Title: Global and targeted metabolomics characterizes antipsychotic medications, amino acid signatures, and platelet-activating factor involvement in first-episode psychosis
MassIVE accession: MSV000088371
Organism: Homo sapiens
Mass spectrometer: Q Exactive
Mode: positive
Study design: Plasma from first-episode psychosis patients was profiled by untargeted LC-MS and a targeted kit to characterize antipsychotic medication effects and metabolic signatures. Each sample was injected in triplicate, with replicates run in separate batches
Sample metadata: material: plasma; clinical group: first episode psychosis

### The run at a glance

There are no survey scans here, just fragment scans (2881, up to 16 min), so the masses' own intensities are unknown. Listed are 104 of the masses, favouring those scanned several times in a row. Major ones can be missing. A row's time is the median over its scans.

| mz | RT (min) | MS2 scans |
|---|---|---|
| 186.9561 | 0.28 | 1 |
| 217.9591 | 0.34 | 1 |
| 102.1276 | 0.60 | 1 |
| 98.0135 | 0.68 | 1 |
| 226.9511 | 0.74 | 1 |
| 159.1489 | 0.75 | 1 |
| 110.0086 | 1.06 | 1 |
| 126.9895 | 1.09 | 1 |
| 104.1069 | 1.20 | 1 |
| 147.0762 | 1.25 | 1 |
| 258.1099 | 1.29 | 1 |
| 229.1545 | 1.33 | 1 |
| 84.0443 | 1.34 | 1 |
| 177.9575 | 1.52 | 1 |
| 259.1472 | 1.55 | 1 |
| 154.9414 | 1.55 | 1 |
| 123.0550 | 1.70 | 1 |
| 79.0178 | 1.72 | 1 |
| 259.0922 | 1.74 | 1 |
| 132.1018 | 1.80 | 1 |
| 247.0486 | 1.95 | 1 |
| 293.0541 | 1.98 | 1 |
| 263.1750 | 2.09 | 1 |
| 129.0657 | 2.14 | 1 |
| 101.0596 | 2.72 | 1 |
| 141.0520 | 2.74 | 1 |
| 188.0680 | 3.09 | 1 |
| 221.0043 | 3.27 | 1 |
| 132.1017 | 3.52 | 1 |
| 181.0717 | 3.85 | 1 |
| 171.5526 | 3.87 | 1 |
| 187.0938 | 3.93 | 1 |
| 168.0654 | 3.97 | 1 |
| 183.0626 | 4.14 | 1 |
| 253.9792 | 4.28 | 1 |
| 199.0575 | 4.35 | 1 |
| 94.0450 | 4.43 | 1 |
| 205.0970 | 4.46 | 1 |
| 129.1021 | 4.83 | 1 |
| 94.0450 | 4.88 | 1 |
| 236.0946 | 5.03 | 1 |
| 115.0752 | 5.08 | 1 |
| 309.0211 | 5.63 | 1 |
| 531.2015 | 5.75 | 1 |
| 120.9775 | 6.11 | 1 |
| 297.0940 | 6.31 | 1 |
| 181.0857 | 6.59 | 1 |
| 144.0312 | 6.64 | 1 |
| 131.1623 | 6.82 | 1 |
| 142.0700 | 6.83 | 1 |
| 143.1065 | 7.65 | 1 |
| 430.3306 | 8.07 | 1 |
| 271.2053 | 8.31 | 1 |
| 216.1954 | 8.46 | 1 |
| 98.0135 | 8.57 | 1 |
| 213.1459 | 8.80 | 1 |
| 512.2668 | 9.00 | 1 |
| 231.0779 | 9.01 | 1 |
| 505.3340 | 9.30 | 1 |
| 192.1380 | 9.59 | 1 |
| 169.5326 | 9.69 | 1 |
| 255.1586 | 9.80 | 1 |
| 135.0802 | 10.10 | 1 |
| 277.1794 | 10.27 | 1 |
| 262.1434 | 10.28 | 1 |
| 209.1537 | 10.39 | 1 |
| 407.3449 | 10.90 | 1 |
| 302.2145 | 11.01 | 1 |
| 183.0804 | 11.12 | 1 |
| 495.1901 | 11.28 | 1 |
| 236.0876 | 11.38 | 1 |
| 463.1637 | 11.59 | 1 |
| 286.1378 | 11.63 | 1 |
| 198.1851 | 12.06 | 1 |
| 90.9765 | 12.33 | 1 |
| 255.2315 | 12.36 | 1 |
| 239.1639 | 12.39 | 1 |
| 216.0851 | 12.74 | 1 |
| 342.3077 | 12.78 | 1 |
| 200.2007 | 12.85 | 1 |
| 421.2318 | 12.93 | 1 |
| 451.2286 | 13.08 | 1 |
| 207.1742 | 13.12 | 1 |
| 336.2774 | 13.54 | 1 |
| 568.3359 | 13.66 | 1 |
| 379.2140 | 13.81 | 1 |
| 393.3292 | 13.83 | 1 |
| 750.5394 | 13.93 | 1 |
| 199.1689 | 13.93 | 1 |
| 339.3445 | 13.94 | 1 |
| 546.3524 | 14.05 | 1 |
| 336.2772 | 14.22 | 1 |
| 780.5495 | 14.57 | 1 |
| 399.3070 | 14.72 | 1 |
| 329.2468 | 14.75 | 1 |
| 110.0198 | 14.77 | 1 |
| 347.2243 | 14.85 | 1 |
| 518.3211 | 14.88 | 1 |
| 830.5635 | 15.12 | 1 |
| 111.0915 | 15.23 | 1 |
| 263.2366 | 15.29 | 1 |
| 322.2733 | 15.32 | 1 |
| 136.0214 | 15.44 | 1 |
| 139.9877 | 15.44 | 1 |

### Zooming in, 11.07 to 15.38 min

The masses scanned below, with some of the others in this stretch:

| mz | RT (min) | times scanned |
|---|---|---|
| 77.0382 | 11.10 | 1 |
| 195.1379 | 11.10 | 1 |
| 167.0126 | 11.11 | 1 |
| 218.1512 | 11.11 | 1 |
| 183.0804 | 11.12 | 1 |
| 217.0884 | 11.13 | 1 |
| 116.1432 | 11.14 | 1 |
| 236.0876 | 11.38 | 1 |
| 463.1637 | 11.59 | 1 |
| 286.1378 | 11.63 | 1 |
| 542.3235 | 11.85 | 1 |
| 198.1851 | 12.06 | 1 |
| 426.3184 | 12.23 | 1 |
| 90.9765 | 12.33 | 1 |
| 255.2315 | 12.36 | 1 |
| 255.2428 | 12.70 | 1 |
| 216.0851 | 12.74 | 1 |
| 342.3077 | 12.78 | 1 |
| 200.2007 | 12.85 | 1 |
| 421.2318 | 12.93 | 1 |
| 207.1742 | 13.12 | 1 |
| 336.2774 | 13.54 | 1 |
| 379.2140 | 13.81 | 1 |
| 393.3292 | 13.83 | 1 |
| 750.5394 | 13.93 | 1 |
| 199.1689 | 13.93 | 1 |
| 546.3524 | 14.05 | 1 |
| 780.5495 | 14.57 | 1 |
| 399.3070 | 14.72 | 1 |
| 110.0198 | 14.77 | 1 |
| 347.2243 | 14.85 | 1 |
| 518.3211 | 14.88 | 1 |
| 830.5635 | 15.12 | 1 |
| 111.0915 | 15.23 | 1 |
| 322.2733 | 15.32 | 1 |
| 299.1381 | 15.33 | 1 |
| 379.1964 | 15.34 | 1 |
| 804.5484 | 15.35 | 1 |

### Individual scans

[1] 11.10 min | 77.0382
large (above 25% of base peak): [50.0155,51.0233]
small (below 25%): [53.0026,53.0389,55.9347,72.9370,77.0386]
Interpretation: Best ion formula, uncertain: C6H5+. Estimated probability 0.67.
Peaks: m/z 50.0155 C4H2+•; m/z 51.0233 C4H3+ (loss of C2H2); m/z 77.0386 C6H5+ precursor

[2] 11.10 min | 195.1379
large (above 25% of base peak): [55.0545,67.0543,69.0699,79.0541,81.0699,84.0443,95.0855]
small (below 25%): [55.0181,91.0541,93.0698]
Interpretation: Fragments with one fitting formula: 95.0855 C7H11+, 93.0698 C7H9+, 91.0541 C7H7+, 81.0699 C6H9+, 79.0541 C6H7+, 69.0699 C5H9+, 67.0543 C5H7+, 55.0545 C4H7+, 55.0181 C3H3O+.

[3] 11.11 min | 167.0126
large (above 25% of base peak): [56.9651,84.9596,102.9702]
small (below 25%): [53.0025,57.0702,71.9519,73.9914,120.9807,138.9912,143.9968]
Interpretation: Reads as inorganic or metal-containing ion. Estimated probability 0.80.

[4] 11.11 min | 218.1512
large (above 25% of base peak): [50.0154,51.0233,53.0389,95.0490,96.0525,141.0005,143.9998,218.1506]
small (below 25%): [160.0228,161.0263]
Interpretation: C12H21NNaO+; most likely C12H21NO as [M+Na]+. No structure assigned. This ion alone may not settle the call. Estimated probability 0.70.
Peaks: m/z 50.0154 C4H2+•; m/z 51.0233 C4H3+; m/z 53.0389 C4H5+; m/z 95.0490 C6H7O+; m/z 218.1506 C12H21NNaO+ precursor

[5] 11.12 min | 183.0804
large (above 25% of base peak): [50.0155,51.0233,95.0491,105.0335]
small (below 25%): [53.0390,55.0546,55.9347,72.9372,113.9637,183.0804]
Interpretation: Tentatively Benzophenone, O=C(c1ccccc1)c1ccccc1 (C13H10O, [M+H]+). Estimated probability 0.65.
Peaks: m/z 50.0155 C4H2+•; m/z 51.0233 C4H3+; m/z 53.0390 C4H5+; m/z 95.0491 C6H7O+ (loss of C7H4); m/z 105.0335 C7H5O+ (loss of C6H6); m/z 183.0804 C13H11O+ precursor
Candidates for C13H10O [M+H]+, with the chance of each: Benzophenone, O=C(c1ccccc1)c1ccccc1, p=65%; none of these, p=35%

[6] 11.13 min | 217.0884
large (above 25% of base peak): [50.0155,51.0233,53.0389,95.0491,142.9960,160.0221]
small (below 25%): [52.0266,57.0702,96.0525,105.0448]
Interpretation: Fragments with one fitting formula: 95.0491 C6H7O+, 57.0702 C4H9+, 53.0389 C4H5+, 51.0233 C4H3+.

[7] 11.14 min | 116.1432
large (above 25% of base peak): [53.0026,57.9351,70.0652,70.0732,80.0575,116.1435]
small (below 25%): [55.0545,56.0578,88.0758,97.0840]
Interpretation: No annotation.

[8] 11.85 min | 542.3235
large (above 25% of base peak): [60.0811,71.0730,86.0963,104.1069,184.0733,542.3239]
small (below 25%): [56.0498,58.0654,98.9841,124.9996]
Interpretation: The ion is C28H49NO7P+. Estimated probability 1.00. Likely class: Glycerophospholipids.
Peaks: m/z 56.0498 C3H6N+; m/z 58.0654 C3H8N+; m/z 60.0811 C3H10N+; m/z 86.0963 C5H12N+; m/z 98.9841 H4O4P+; m/z 104.1069 C5H14NO+; m/z 124.9996 C2H6O4P+; m/z 184.0733 C5H15NO4P+; m/z 542.3239 C28H49NO7P+ precursor

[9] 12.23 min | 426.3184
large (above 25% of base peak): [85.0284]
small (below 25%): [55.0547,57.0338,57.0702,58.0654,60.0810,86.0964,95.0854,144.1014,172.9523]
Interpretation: Level 3: CAR 17:2;O | C24H43NO5 | [M+H]+.
Peaks: m/z 55.0547 C4H7+; m/z 57.0338 C3H5O+; m/z 57.0702 C4H9+; m/z 58.0654 C3H8N+; m/z 60.0810 C3H10N+; m/z 85.0284 C4H5O2+

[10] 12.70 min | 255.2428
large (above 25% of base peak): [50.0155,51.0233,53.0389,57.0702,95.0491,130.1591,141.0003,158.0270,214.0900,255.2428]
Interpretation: C15H31N2O+; most likely C15H30N2O as [M+H]+. No structure assigned. Estimated probability 0.91.
Peaks: m/z 50.0155 C4H2+•; m/z 51.0233 C4H3+; m/z 53.0389 C4H5+; m/z 57.0702 C4H9+; m/z 95.0491 C6H7O+; m/z 130.1591 C8H20N+; m/z 255.2428 C15H31N2O+ precursor
Candidates for C15H30N2O [M+H]+, with the chance of each: 1,1-dibutyl-3-cyclohexylurea, CCCCN(CCCC)C(=O)NC1CCCCC1, p=45%; 3-cyclohexyl-1,1-bis(2-methylpropyl)urea, CC(C)CN(CC(C)C)C(=O)NC1CCCCC1, p=7%; 1,1-dibutyl-3-[(E)-3,3-dimethylbut-1-enyl]urea, CCCCN(CCCC)C(=O)NC=CC(C)(C)C, p=4%; none of these, p=44%

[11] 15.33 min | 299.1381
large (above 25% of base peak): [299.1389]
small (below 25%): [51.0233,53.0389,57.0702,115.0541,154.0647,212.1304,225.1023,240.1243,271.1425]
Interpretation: Best ion formula, uncertain: C17H19N2O3+. Estimated probability 0.54.
Peaks: m/z 51.0233 C4H3+; m/z 53.0389 C4H5+; m/z 57.0702 C4H9+; m/z 115.0541 C9H7+; m/z 154.0647 C11H8N+; m/z 212.1304 C14H16N2+•; m/z 225.1023 C14H13N2O+ (loss of C3H6O2); m/z 299.1389 C17H19N2O3+ precursor

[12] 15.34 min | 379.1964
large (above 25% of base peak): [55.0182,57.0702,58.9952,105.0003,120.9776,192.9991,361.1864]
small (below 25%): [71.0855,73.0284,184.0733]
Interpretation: [M+H]+ of C18H34O4S2; probably 3-[(3-dodecoxy-3-oxopropyl)disulfanyl]propanoic acid, CCCCCCCCCCCCOC(=O)CCSSCCC(=O)O or a near isomer. Estimated probability 0.76. Likely class: Carboxylic acids and derivatives.
Peaks: m/z 55.0182 C3H3O+; m/z 57.0702 C4H9+; m/z 58.9952 C2H3S+; m/z 71.0855 C5H11+; m/z 73.0284 C3H5O2+; m/z 105.0003 C3H5O2S+; m/z 120.9776 C3H5OS2+; m/z 192.9991 C6H9O3S2+; m/z 361.1864 C18H33O3S2+ (loss of H2O)

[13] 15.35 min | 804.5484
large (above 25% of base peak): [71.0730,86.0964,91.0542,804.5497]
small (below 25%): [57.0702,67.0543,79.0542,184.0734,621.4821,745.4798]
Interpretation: Fragments with one fitting formula: 91.0542 C7H7+, 86.0964 C5H12N+, 79.0542 C6H7+, 67.0543 C5H7+, 57.0702 C4H9+.

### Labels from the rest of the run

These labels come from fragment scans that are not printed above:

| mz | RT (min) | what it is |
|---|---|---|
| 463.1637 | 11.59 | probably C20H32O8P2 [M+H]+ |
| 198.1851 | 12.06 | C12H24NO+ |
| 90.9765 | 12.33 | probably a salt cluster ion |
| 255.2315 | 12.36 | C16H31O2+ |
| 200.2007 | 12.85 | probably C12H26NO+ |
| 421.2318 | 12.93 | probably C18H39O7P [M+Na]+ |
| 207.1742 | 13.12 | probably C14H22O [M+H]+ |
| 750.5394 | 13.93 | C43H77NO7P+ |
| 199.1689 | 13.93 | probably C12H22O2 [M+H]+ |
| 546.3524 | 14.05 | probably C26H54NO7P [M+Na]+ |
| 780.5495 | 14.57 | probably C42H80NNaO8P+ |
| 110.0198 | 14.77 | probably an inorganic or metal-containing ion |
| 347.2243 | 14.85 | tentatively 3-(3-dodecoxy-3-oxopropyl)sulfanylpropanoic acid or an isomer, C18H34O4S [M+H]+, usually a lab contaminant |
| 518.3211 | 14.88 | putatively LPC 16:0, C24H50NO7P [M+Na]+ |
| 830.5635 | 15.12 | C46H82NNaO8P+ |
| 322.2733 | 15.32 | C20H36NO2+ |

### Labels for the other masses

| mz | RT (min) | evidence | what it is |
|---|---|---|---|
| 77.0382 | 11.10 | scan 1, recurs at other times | tentatively C6H5+ (perhaps background, or a peak's tail) |
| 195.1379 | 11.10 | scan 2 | unlabelled |
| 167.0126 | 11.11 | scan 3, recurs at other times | probably an inorganic or metal-containing ion (perhaps background, or a peak's tail) |
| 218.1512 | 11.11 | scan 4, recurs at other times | probably C12H21NO [M+Na]+ (perhaps background, or a peak's tail) |
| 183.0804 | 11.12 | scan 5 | tentatively Benzophenone, C13H10O [M+H]+, usually a lab contaminant |
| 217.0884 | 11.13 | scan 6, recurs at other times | unlabelled (perhaps background, or a peak's tail) |
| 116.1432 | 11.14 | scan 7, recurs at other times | unlabelled (perhaps background, or a peak's tail) |
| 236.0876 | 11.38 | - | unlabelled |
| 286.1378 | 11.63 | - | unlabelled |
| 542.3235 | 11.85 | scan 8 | C28H49NO7P+ |
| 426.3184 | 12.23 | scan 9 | CAR 17:2;O, C24H43NO5 [M+H]+ |
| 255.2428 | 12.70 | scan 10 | probably C15H30N2O [M+H]+ |
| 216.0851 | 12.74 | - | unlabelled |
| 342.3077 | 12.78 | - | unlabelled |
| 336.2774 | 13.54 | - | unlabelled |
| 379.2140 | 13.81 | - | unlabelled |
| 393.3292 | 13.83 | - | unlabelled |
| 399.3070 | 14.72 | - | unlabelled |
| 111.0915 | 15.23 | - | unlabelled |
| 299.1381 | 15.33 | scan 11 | tentatively C17H19N2O3+ |
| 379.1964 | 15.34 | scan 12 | likely 3-[(3-dodecoxy-3-oxopropyl)disulfanyl]propanoic acid or an isomer, C18H34O4S2 [M+H]+ |
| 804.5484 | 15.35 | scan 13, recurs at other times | unlabelled (perhaps background, or a peak's tail) |